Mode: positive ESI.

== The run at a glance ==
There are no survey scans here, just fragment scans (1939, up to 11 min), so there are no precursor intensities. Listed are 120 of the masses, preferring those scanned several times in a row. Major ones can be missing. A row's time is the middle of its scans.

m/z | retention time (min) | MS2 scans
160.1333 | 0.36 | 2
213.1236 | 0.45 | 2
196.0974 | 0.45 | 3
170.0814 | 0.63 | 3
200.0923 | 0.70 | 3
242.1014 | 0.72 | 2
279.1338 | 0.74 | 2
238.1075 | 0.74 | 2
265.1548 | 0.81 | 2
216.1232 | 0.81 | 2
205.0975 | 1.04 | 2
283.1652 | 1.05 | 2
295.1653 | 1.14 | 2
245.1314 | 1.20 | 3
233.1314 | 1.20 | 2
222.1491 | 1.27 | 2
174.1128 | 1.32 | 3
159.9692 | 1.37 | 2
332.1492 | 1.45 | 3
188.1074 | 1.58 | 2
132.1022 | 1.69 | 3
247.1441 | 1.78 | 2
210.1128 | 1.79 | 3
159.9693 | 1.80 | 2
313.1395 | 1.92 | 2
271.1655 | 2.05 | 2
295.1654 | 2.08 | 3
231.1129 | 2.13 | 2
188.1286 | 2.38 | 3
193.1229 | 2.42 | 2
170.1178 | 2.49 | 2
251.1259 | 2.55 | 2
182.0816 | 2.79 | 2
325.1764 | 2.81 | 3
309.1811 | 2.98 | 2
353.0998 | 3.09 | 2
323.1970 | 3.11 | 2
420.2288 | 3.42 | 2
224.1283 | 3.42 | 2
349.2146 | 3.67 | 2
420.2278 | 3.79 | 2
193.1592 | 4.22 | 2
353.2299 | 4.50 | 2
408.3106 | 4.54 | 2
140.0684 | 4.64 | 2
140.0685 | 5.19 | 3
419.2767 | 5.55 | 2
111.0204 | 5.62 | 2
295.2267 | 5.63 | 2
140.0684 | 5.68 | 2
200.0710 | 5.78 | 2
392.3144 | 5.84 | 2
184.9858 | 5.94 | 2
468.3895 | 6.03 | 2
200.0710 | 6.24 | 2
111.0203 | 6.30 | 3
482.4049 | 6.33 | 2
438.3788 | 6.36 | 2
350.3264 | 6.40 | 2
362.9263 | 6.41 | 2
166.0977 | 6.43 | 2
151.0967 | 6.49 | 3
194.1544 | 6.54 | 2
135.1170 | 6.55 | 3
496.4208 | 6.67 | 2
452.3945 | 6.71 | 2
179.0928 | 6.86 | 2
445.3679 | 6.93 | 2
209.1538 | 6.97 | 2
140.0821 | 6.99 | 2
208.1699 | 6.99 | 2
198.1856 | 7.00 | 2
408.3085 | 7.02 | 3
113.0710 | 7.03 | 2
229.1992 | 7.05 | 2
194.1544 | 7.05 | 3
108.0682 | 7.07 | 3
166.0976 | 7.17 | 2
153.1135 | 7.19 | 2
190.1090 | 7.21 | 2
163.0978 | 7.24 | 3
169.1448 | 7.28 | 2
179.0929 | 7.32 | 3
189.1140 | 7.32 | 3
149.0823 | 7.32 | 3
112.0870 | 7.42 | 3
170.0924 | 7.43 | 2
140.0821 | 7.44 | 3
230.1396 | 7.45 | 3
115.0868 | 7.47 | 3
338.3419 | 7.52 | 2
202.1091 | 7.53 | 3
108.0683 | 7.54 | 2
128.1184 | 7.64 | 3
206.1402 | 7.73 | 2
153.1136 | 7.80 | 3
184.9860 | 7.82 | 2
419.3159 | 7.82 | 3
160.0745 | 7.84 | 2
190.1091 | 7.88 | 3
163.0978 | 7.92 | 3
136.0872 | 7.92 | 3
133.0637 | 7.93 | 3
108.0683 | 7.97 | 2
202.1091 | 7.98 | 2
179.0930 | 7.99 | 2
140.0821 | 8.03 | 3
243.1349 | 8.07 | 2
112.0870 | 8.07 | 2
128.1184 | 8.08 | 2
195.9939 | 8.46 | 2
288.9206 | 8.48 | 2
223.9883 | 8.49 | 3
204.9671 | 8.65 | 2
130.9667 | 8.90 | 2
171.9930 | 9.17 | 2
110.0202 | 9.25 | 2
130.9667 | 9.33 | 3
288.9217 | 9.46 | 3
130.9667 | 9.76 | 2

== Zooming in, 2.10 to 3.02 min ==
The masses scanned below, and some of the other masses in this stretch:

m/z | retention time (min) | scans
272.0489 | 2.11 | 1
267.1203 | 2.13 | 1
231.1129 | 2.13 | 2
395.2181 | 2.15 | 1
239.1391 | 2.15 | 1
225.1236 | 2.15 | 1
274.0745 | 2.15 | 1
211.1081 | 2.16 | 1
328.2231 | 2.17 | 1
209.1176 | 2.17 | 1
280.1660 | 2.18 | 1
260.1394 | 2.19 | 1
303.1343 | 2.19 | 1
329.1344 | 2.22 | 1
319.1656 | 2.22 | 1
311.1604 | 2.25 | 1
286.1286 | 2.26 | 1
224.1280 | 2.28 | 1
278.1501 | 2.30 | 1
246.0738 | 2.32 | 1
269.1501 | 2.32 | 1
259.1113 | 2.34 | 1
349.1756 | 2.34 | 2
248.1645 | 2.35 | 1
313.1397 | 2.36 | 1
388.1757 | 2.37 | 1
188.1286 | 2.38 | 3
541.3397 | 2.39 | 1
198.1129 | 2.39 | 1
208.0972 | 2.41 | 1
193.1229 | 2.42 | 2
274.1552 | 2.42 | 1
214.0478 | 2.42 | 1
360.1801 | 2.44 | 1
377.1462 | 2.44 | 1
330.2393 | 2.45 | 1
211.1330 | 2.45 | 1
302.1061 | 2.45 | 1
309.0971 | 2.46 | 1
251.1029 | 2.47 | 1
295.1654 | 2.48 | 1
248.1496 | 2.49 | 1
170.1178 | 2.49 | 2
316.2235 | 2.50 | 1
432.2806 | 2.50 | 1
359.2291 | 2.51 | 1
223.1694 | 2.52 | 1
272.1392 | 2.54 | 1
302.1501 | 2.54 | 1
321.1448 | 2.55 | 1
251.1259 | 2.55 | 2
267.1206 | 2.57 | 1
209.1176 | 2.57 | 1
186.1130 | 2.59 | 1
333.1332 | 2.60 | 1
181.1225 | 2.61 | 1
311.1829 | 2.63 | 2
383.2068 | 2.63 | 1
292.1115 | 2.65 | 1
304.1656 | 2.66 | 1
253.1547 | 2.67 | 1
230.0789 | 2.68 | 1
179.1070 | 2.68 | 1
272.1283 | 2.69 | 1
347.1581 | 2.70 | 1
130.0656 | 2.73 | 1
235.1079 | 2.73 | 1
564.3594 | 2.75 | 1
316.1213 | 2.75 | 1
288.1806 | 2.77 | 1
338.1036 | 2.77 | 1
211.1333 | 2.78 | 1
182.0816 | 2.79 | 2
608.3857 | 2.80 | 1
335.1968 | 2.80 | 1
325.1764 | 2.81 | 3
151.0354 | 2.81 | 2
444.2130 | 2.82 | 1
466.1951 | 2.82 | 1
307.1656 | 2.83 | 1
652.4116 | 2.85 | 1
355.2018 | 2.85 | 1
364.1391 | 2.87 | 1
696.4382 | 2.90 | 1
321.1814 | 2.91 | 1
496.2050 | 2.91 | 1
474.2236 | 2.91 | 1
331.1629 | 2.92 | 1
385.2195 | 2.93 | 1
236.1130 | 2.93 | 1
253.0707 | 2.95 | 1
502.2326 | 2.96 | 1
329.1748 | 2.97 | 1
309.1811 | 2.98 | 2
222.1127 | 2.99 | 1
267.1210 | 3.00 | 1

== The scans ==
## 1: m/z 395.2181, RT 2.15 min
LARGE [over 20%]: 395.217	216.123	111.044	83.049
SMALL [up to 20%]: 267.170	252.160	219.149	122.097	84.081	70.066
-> Ion C20H31N2O6+, likely [M+H]+ of C20H30N2O6; structure open. Confidence 0.93.
Fragment ions:
70.066: C4H8N+
83.049: C5H7O+
84.081: C5H10N+
111.044: C6H7O2+
122.097: C8H12N+
216.123: C10H18NO4+
219.149: C13H19N2O+
252.160: C14H22NO3+
267.170: C14H23N2O3+
395.217: C20H31N2O6+ (precursor)

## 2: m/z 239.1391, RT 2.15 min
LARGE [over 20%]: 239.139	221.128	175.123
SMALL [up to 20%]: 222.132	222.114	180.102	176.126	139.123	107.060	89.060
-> Ion C12H19N2O3+, likely [M+H]+ of C12H18N2O3; structure open. Confidence 0.95.
Fragment ions:
107.060: C6H7N2+
139.123: C8H15N2+
175.123: C11H15N2+ (CH2O2 + H2O lost)
180.102: C10H14NO2+ (C2H5NO lost)
221.128: C12H17N2O2+ (H2O lost)
239.139: C12H19N2O3+ (precursor)

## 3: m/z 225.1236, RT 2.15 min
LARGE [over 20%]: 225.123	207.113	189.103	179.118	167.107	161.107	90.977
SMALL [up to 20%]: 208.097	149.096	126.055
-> Ion C11H17N2O3+, likely [M+H]+ of C11H16N2O3; structure open. Confidence 0.93.
Fragment ions:
126.055: C6H8NO2+ (C5H9NO lost)
149.096: C10H13O+ (CH4N2O2 lost)
161.107: C10H13N2+ (CH2O2 + H2O lost)
167.107: C10H15O2+ (CH2N2O lost)
179.118: C10H15N2O+ (CH2O2 lost)
189.103: C11H13N2O+ (2 H2O lost)
207.113: C11H15N2O2+ (H2O lost)
208.097: C11H14NO3+ (NH3 lost)
225.123: C11H17N2O3+ (precursor)

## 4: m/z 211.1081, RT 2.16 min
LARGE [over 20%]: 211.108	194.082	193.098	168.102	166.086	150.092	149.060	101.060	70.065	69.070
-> Composition C10H15N2O3+; not identified further. Confidence 0.99.
Fragment ions:
69.070: C5H9+
70.065: C4H8N+
101.060: C5H9O2+
149.060: C9H9O2+ (CH6N2O lost)
150.092: C9H12NO+ (CH3NO2 lost)
166.086: C9H12NO2+ (CH3NO lost)
168.102: C9H14NO2+ (HNCO lost)
193.098: C10H13N2O2+ (H2O lost)
194.082: C10H12NO3+ (NH3 lost)
211.108: C10H15N2O3+ (precursor)

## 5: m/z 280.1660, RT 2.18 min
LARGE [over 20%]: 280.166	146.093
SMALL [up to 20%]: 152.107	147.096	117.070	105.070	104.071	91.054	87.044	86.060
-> Ion C14H22N3O3+, likely [M+H]+ of C14H21N3O3; structure open. Confidence 0.94.
Fragment ions:
86.060: C4H8NO+
87.044: C4H7O2+
91.054: C7H7+
104.071: C4H10NO2+
105.070: C8H9+
117.070: C9H9+
146.093: C5H12N3O2+
152.107: C9H14NO+
280.166: C14H22N3O3+ (precursor)

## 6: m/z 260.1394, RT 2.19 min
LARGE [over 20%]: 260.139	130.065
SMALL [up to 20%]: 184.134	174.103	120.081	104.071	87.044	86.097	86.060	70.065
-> Best ion formula, uncertain: C14H18N3O2+. Confidence 0.81.
Fragment ions:
70.065: C4H8N+
86.060: C4H8NO+
86.097: C5H12N+
87.044: C4H7O2+
104.071: C4H10NO2+
120.081: C8H10N+
130.065: C9H8N+
174.103: C10H12N3+ (C4H6O2 lost)
260.139: C14H18N3O2+ (precursor)

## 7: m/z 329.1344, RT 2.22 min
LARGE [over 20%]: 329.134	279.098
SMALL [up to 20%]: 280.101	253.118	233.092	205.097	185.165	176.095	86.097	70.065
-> Ion C14H21N2O7+, likely [M+H]+ of C14H20N2O7; structure open. Confidence 0.97.
Possible structures for C14H20N2O7 [M+H]+ (probability):
COC1=C(NC(C(=O)O)C(C)O)C=C(CO)CC1=NCC(=O)O (in silico): 0.10
CC=C(NC1=C(OC)C(=NCC(=O)O)CC(O)(CO)C1)C(=O)O: 0.08
none of these: 0.82
Fragment ions:
70.065: C4H8N+
86.097: C5H12N+
176.095: C10H12N2O+•
205.097: C11H13N2O2+
233.092: C12H13N2O3+
253.118: C12H17N2O4+ (C2H4O3 lost)
279.098: C13H15N2O5+
329.134: C14H21N2O7+ (precursor)

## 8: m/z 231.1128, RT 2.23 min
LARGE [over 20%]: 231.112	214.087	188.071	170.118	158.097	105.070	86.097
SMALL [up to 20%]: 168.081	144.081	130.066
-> Composition C13H15N2O2+; not identified further. Confidence 1.00.
Fragment ions:
105.070: C8H9+
130.066: C9H8N+
144.081: C10H10N+ (C3H5NO2 lost)
158.097: C11H12N+ (C2H3NO2 lost)
168.081: C12H10N+ (CH5NO2 lost)
188.071: C11H10NO2+ (C2H5N lost)
214.087: C13H12NO2+ (NH3 lost)
231.112: C13H15N2O2+ (precursor)

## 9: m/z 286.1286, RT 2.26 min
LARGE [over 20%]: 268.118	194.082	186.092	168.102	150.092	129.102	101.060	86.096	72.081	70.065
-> Ion C13H20NO6+, likely [M+H]+ of C13H19NO6; structure open. Confidence 0.91.
Fragment ions:
70.065: C4H8N+
72.081: C4H10N+
86.096: C5H12N+
101.060: C5H9O2+
150.092: C9H12NO+
168.102: C9H14NO2+
186.092: C12H12NO+
194.082: C10H12NO3+ (C3H8O3 lost)
268.118: C13H18NO5+ (H2O lost)

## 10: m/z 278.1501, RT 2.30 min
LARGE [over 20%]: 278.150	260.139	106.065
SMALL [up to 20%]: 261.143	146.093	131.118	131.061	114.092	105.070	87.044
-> Best ion formula, uncertain: C14H20N3O3+. Confidence 0.51.
Fragment ions:
87.044: C4H7O2+
105.070: C8H9+
106.065: C7H8N+
114.092: C6H12NO+
131.061: C8H7N2+
131.118: C6H15N2O+
146.093: C5H12N3O2+
260.139: C14H18N3O2+ (H2O lost)
278.150: C14H20N3O3+ (precursor)

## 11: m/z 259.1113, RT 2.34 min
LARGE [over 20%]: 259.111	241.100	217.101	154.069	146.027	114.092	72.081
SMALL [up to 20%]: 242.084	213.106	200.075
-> Ion C11H19N2O3S+, likely [M+H]+ of C11H18N2O3S; structure open. Confidence 0.74.
Fragment ions:
72.081: C4H10N+
114.092: C6H12NO+
146.027: C5H8NO2S+
154.069: C8H12NS+
200.075: C9H14NO2S+ (C2H5NO lost)
213.106: C10H17N2OS+ (CH2O2 lost)
217.101: C9H17N2O2S+ (C2H2O lost)
241.100: C11H17N2O2S+ (H2O lost)
259.111: C11H19N2O3S+ (precursor)

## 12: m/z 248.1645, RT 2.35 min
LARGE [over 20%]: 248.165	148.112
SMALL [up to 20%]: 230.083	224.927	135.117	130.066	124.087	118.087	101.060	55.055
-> Composition C15H22NO2+; not identified further. Confidence 0.98.
Fragment ions:
55.055: C4H7+
101.060: C5H9O2+
118.087: C5H12NO2+
130.066: C9H8N+
135.117: C10H15+
148.112: C10H14N+
248.165: C15H22NO2+ (precursor)

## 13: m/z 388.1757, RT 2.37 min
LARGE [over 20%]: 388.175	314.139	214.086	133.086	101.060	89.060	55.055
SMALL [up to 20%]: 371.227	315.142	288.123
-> Best ion formula, uncertain: C21H26NO6+. Confidence 0.59.
Fragment ions:
55.055: C4H7+
101.060: C5H9O2+
214.086: C13H12NO2+
288.123: C16H18NO4+
314.139: C18H20NO4+ (C3H6O2 lost)
388.175: C21H26NO6+ (precursor)

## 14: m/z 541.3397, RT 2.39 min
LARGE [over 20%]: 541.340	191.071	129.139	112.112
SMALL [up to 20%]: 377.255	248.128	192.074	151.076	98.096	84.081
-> Ion C30H45N4O5+, likely [M+H]+ of C30H44N4O5; structure open. Confidence 0.90.
Fragment ions:
84.081: C5H10N+
98.096: C6H12N+
112.112: C7H14N+
129.139: C7H17N2+
151.076: C9H11O2+
191.071: C11H11O3+
248.128: C14H18NO3+
377.255: C20H33N4O3+
541.340: C30H45N4O5+ (precursor)

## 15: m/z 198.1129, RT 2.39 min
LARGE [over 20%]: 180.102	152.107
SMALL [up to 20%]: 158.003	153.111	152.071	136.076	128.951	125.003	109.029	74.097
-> Ion C10H16NO3+, likely [M+H]+ of C10H15NO3; structure open. Confidence 0.74.
Fragment ions:
74.097: C4H12N+
109.029: C6H5O2+ (C4H11NO lost)
136.076: C8H10NO+ (C2H6O2 lost)
152.071: C8H10NO2+ (C2H6O lost)
152.107: C9H14NO+ (CH2O2 lost)
180.102: C10H14NO2+ (H2O lost)

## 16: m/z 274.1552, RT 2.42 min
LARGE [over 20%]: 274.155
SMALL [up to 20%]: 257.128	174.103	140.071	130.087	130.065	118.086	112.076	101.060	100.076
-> Ion C15H20N3O2+, likely [M+H]+ of C15H19N3O2; structure open. Confidence 0.70.
Fragment ions:
100.076: C5H10NO+
101.060: C5H9O2+
112.076: C6H10NO+
118.086: C5H12NO2+
130.065: C9H8N+
130.087: C6H12NO2+
140.071: C7H10NO2+
174.103: C10H12N3+
257.128: C15H17N2O2+ (NH3 lost)
274.155: C15H20N3O2+ (precursor)

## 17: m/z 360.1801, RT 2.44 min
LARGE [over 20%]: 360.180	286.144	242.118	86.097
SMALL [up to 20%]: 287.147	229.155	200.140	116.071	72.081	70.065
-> Best ion formula, uncertain: C20H26NO5+. Confidence 0.57.
Fragment ions:
70.065: C4H8N+
72.081: C4H10N+
86.097: C5H12N+
116.071: C5H10NO2+
242.118: C15H16NO2+
286.144: C17H20NO3+ (C3H6O2 lost)
360.180: C20H26NO5+ (precursor)

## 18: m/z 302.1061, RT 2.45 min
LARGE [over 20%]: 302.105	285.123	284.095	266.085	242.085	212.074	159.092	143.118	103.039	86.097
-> Neutral losses: H2O to 284.095, 2 H2O to 266.085, C2H4O2 to 242.085. Small ions: 159.092 C10H11N2+, 103.039 C4H7O3+, 86.097 C5H12N+.

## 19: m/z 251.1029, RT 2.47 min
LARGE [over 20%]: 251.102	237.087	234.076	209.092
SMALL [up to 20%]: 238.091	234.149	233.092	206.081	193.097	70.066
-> Composition C12H15N2O4+; not identified further. Confidence 0.98.
Fragment ions:
70.066: C4H8N+
193.097: C10H13N2O2+ (C2H2O2 lost)
206.081: C11H12NO3+ (CH3NO lost)
209.092: C10H13N2O3+ (C2H2O lost)
233.092: C12H13N2O3+ (H2O lost)
234.076: C12H12NO4+ (NH3 lost)
237.087: C11H13N2O4+ (CH2 lost)
251.102: C12H15N2O4+ (precursor)

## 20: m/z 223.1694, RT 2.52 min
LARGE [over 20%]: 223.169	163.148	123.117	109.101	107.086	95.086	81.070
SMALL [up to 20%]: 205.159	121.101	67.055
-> Composition C14H23O2+; not identified further. Confidence 1.00.
Fragment ions:
67.055: C5H7+
81.070: C6H9+
95.086: C7H11+
107.086: C8H11+
109.101: C8H13+
121.101: C9H13+
123.117: C9H15+
163.148: C12H19+ (C2H4O2 lost)
205.159: C14H21O+ (H2O lost)
223.169: C14H23O2+ (precursor)

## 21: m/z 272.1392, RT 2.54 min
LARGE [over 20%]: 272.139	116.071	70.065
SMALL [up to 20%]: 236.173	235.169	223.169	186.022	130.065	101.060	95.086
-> Small ions: 130.065 C9H8N+, 95.086 C7H11+, 70.065 C4H8N+. Candidate ion formulas, none certain: C15H18N3O2+, score 0.43.

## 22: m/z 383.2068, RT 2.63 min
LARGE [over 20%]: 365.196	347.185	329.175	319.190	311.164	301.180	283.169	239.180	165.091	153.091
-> Composition C20H31O7+; not identified further. Confidence 0.99.
Fragment ions:
153.091: C9H13O2+
165.091: C10H13O2+
239.180: C18H23+
283.169: C19H23O2+
301.180: C19H25O3+
311.164: C20H23O3+
319.190: C19H27O4+ (CH2O2 + H2O lost)
329.175: C20H25O4+ (3 H2O lost)
347.185: C20H27O5+ (2 H2O lost)
365.196: C20H29O6+ (H2O lost)

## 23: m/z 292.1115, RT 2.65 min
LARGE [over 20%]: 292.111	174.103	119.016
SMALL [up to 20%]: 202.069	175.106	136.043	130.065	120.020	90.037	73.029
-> Ion C14H18N3O2S+, likely [M+H]+ of C14H17N3O2S; structure open. Confidence 0.73.
Fragment ions:
73.029: C3H5O2+
90.037: C3H8NS+
119.016: C4H7O2S+
130.065: C9H8N+
136.043: C4H10NO2S+
174.103: C10H12N3+
292.111: C14H18N3O2S+ (precursor)

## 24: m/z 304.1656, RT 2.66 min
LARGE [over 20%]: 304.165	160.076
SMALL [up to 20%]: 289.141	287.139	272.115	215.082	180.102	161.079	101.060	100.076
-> Composition C16H22N3O3+; not identified further. Confidence 0.92.
Fragment ions:
100.076: C5H10NO+
101.060: C5H9O2+
160.076: C10H10NO+
180.102: C10H14NO2+
215.082: C12H11N2O2+ (C4H11NO lost)
272.115: C15H16N2O3+•
287.139: C16H19N2O3+ (NH3 lost)
304.165: C16H22N3O3+ (precursor)

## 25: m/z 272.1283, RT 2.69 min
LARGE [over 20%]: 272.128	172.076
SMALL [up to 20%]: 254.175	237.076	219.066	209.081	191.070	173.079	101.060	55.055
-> Composition C16H18NO3+; not identified further. Confidence 0.99.
Fragment ions:
55.055: C4H7+
101.060: C5H9O2+
172.076: C11H10NO+
191.070: C11H11O3+ (C5H7N lost)
272.128: C16H18NO3+ (precursor)

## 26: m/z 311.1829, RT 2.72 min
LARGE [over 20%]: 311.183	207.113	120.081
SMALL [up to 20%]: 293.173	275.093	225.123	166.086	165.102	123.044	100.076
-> Candidate ion formulas, none certain: C13H23N6O3+, score 0.81. Under C13H23N6O3+: peaks explained: 293.173 C13H21N6O2+, 225.123 C11H17N2O3+, 207.113 C11H15N2O2+, 166.086 C9H12NO2+, 165.102 C9H13N2O+, 123.044 C7H7O2+, 120.081 C8H10N+, 100.076 C5H10NO+.

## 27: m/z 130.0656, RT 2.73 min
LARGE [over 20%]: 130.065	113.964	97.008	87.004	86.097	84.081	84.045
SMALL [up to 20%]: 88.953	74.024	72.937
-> Best ion formula, uncertain: C9H8N+. This ion alone may not settle the call. Much of the strong signal is not assigned to this ion.

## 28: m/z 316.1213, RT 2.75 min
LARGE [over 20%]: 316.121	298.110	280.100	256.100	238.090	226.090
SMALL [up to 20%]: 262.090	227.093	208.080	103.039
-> Ion C14H22NO5S+, likely [M+H]+ of C14H21NO5S; structure open. Confidence 0.79.
Fragment ions:
103.039: C4H7O3+
208.080: C11H14NOS+
226.090: C11H16NO2S+ (C3H6O3 lost)
238.090: C12H16NO2S+ (C2H6O3 lost)
256.100: C12H18NO3S+ (C2H4O2 lost)
262.090: C14H16NO2S+ (3 H2O lost)
280.100: C14H18NO3S+ (2 H2O lost)
298.110: C14H20NO4S+ (H2O lost)
316.121: C14H22NO5S+ (precursor)

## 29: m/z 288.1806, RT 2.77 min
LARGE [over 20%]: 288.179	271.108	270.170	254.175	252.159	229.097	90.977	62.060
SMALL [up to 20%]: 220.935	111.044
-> Ion C14H26NO5+, likely [M+H]+ of C14H25NO5; structure open. Confidence 0.86.
Possible structures for C14H25NO5 [M+H]+ (probability):
O=C(O)CCCCCCCC(=O)CCC(=O)NCCO: 0.10
none of these: 0.90
Fragment ions:
62.060: C2H8NO+
111.044: C6H7O2+
252.159: C14H22NO3+ (2 H2O lost)
270.170: C14H24NO4+ (H2O lost)
288.179: C14H26NO5+ (precursor)

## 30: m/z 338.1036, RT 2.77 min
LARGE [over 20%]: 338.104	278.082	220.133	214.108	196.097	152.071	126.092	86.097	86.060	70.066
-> Elutes with scan 28, and the two masses fit one molecule, C14H21NO5S, as [M+H]+ there and [M+Na]+ here. The ion is then C14H21NNaO5S+.
Fragment ions:
70.066: C4H8N+
86.060: C4H8NO+
86.097: C5H12N+
126.092: C7H12NO+
152.071: C8H10NO2+
196.097: C10H14NO3+
214.108: C10H16NO4+
220.133: C13H18NO2+
278.082: C12H17NNaO3S+ (C2H4O2 lost)
338.104: C14H21NNaO5S+ (precursor)

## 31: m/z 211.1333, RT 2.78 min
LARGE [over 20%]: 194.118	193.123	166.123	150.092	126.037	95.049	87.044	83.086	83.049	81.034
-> Neutral losses: H2O to 193.123. Small ions: 166.123 C10H16NO+, 150.092 C9H12NO+, 95.049 C6H7O+, 87.044 C4H7O2+, 83.086 C6H11+, 83.049 C5H7O+, 81.034 C5H5O+.

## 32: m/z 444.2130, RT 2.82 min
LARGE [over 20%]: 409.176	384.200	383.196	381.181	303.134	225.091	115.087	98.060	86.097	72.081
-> Neutral losses: H2O + NH3 to 409.176. Candidate ion formulas, none certain: C23H30N3O6+, score 0.78. If right, neutral C23H29N3O6, [M+H]+. Under C23H30N3O6+: assigned ions: 409.176 C23H25N2O5+, 383.196 C22H27N2O4+, 381.181 C22H25N2O4+, 303.134 C16H19N2O4+, 225.091 C15H13O2+, 115.087 C5H11N2O+, 98.060 C5H8NO+, 86.097 C5H12N+, 72.081 C4H10N+.

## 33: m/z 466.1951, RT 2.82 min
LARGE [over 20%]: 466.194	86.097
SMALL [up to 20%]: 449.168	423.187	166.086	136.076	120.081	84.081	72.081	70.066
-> Neutral losses: NH3 to 449.168. Small ions: 136.076 C8H10NO+, 120.081 C8H10N+, 86.097 C5H12N+, 84.081 C5H10N+, 72.081 C4H10N+, 70.066 C4H8N+.

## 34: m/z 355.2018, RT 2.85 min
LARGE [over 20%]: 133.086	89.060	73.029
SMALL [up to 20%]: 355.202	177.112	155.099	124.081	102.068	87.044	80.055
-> Small ions: 133.086 C6H13O3+, 89.060 C4H9O2+, 87.044 C4H7O2+, 73.029 C3H5O2+.

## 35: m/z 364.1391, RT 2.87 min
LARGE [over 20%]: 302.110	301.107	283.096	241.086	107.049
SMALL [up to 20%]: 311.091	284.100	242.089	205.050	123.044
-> Ion C18H22NO7+, likely [M+NH4]+ of C18H18O7; structure open. Confidence 0.99.
Fragment ions:
107.049: C7H7O+
123.044: C7H7O2+
205.050: C11H9O4+
241.086: C15H13O3+
283.096: C17H15O4+
301.107: C17H17O5+ (CH5NO2 lost)
311.091: C18H15O5+ (2 H2O + NH3 lost)

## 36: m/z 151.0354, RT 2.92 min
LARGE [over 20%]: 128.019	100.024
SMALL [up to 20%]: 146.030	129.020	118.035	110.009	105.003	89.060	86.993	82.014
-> Reads as magnesium adduct ion (MgC5H7N2O2+). Confidence 0.79.

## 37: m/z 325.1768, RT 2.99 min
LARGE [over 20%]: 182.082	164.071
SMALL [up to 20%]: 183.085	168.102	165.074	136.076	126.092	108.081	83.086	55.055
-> Small ions: 136.076 C8H10NO+, 126.092 C7H12NO+, 83.086 C6H11+. Candidate ion formulas, none certain: C16H25N2O5+, score 0.41.

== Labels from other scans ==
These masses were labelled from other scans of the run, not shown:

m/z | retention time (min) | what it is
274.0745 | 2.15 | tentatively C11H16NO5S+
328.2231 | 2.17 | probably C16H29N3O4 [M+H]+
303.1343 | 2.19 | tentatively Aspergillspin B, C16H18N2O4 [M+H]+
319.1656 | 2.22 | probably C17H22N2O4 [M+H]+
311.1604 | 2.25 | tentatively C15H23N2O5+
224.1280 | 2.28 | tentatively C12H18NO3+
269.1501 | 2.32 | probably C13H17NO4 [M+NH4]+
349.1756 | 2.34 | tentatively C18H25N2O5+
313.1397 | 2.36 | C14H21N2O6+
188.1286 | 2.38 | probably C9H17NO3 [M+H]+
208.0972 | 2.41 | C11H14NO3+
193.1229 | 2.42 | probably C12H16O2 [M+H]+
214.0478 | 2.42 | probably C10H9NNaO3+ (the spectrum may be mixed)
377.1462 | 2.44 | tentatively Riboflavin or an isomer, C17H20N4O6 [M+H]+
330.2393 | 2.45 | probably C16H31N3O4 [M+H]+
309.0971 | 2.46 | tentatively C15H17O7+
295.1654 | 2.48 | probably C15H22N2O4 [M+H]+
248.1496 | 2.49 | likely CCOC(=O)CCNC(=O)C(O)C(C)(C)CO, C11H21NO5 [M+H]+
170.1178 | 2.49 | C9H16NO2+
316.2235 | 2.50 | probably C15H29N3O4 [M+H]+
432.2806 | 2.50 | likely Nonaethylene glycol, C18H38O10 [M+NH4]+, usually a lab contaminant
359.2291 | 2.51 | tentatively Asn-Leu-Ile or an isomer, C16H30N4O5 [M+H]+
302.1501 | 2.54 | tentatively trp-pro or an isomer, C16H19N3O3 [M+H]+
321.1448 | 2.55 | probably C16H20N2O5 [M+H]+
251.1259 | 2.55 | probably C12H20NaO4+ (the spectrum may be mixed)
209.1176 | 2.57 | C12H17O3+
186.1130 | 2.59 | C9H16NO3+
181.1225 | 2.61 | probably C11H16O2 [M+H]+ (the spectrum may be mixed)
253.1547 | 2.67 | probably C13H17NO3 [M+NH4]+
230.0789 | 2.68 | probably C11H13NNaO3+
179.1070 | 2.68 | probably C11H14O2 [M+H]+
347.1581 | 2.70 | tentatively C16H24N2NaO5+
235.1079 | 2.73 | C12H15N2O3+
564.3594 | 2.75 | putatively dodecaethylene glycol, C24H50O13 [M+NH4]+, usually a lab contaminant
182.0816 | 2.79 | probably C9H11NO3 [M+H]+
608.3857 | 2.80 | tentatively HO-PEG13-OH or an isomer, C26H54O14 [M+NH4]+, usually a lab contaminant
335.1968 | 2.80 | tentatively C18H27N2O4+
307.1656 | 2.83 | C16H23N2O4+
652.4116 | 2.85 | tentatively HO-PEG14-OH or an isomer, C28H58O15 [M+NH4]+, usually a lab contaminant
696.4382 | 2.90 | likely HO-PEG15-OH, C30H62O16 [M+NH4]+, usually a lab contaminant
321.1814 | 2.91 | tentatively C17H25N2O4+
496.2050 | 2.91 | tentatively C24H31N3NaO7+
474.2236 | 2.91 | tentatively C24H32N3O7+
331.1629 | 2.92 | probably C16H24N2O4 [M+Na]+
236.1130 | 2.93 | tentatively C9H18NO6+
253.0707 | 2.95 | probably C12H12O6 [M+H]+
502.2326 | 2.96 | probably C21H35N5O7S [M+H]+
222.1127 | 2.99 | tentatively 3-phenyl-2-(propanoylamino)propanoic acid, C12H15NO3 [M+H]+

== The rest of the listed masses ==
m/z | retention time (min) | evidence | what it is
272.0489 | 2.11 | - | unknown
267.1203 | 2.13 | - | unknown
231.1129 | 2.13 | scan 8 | C13H15N2O2+
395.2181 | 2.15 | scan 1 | probably C20H30N2O6 [M+H]+
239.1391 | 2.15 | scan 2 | probably C12H18N2O3 [M+H]+
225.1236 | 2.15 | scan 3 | probably C11H16N2O3 [M+H]+
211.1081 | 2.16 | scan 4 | C10H15N2O3+
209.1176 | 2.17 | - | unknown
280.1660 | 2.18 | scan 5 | probably C14H21N3O3 [M+H]+
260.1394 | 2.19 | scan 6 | tentatively C14H18N3O2+
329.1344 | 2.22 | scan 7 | probably C14H20N2O7 [M+H]+
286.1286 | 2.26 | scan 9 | probably C13H19NO6 [M+H]+
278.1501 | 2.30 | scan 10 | tentatively C14H20N3O3+
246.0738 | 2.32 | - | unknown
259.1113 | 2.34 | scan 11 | probably C11H18N2O3S [M+H]+
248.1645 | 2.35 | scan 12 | C15H22NO2+
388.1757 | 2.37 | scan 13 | tentatively C21H26NO6+
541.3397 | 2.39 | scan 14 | probably C30H44N4O5 [M+H]+
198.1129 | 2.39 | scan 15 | probably C10H15NO3 [M+H]+
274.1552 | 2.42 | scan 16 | probably C15H19N3O2 [M+H]+
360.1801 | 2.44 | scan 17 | tentatively C20H26NO5+
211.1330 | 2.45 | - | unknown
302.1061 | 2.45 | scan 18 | unknown
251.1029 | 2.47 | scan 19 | C12H15N2O4+
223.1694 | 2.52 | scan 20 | C14H23O2+
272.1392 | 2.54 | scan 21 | unknown
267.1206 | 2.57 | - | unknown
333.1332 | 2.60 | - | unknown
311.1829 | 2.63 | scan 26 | unknown
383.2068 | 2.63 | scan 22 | C20H31O7+
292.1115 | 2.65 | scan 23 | probably C14H17N3O2S [M+H]+
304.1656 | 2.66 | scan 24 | C16H22N3O3+
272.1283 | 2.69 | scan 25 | C16H18NO3+
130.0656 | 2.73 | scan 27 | tentatively C9H8N+ (the spectrum may be mixed)
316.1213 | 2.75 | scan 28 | probably C14H21NO5S [M+H]+
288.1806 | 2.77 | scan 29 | probably C14H25NO5 [M+H]+
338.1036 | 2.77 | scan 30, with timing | probably [M+Na]+ of the molecule that gives 316.1213 (C14H21NO5S)
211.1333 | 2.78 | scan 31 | unknown
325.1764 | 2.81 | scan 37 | unknown
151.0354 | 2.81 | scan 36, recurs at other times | probably a magnesium adduct ion (perhaps background, or a peak's tail)
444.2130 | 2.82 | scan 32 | unknown
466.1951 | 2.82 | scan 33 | unknown
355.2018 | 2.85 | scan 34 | unknown
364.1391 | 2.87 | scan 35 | probably C18H18O7 [M+NH4]+
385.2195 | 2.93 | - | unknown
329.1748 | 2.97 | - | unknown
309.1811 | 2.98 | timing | probably [M+H]+ of the molecule that gives 331.1629 (C16H24N2O4)
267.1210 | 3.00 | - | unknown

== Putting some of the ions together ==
- At 2.75 min, 2 masses probably come from one molecule, C14H21NO5S: 316.1213 [M+H]+ and 338.1036 [M+Na]+.
- At 2.92 min, 2 masses probably come from one molecule, C16H24N2O4: 331.1629 [M+Na]+ and 309.1811 [M+H]+.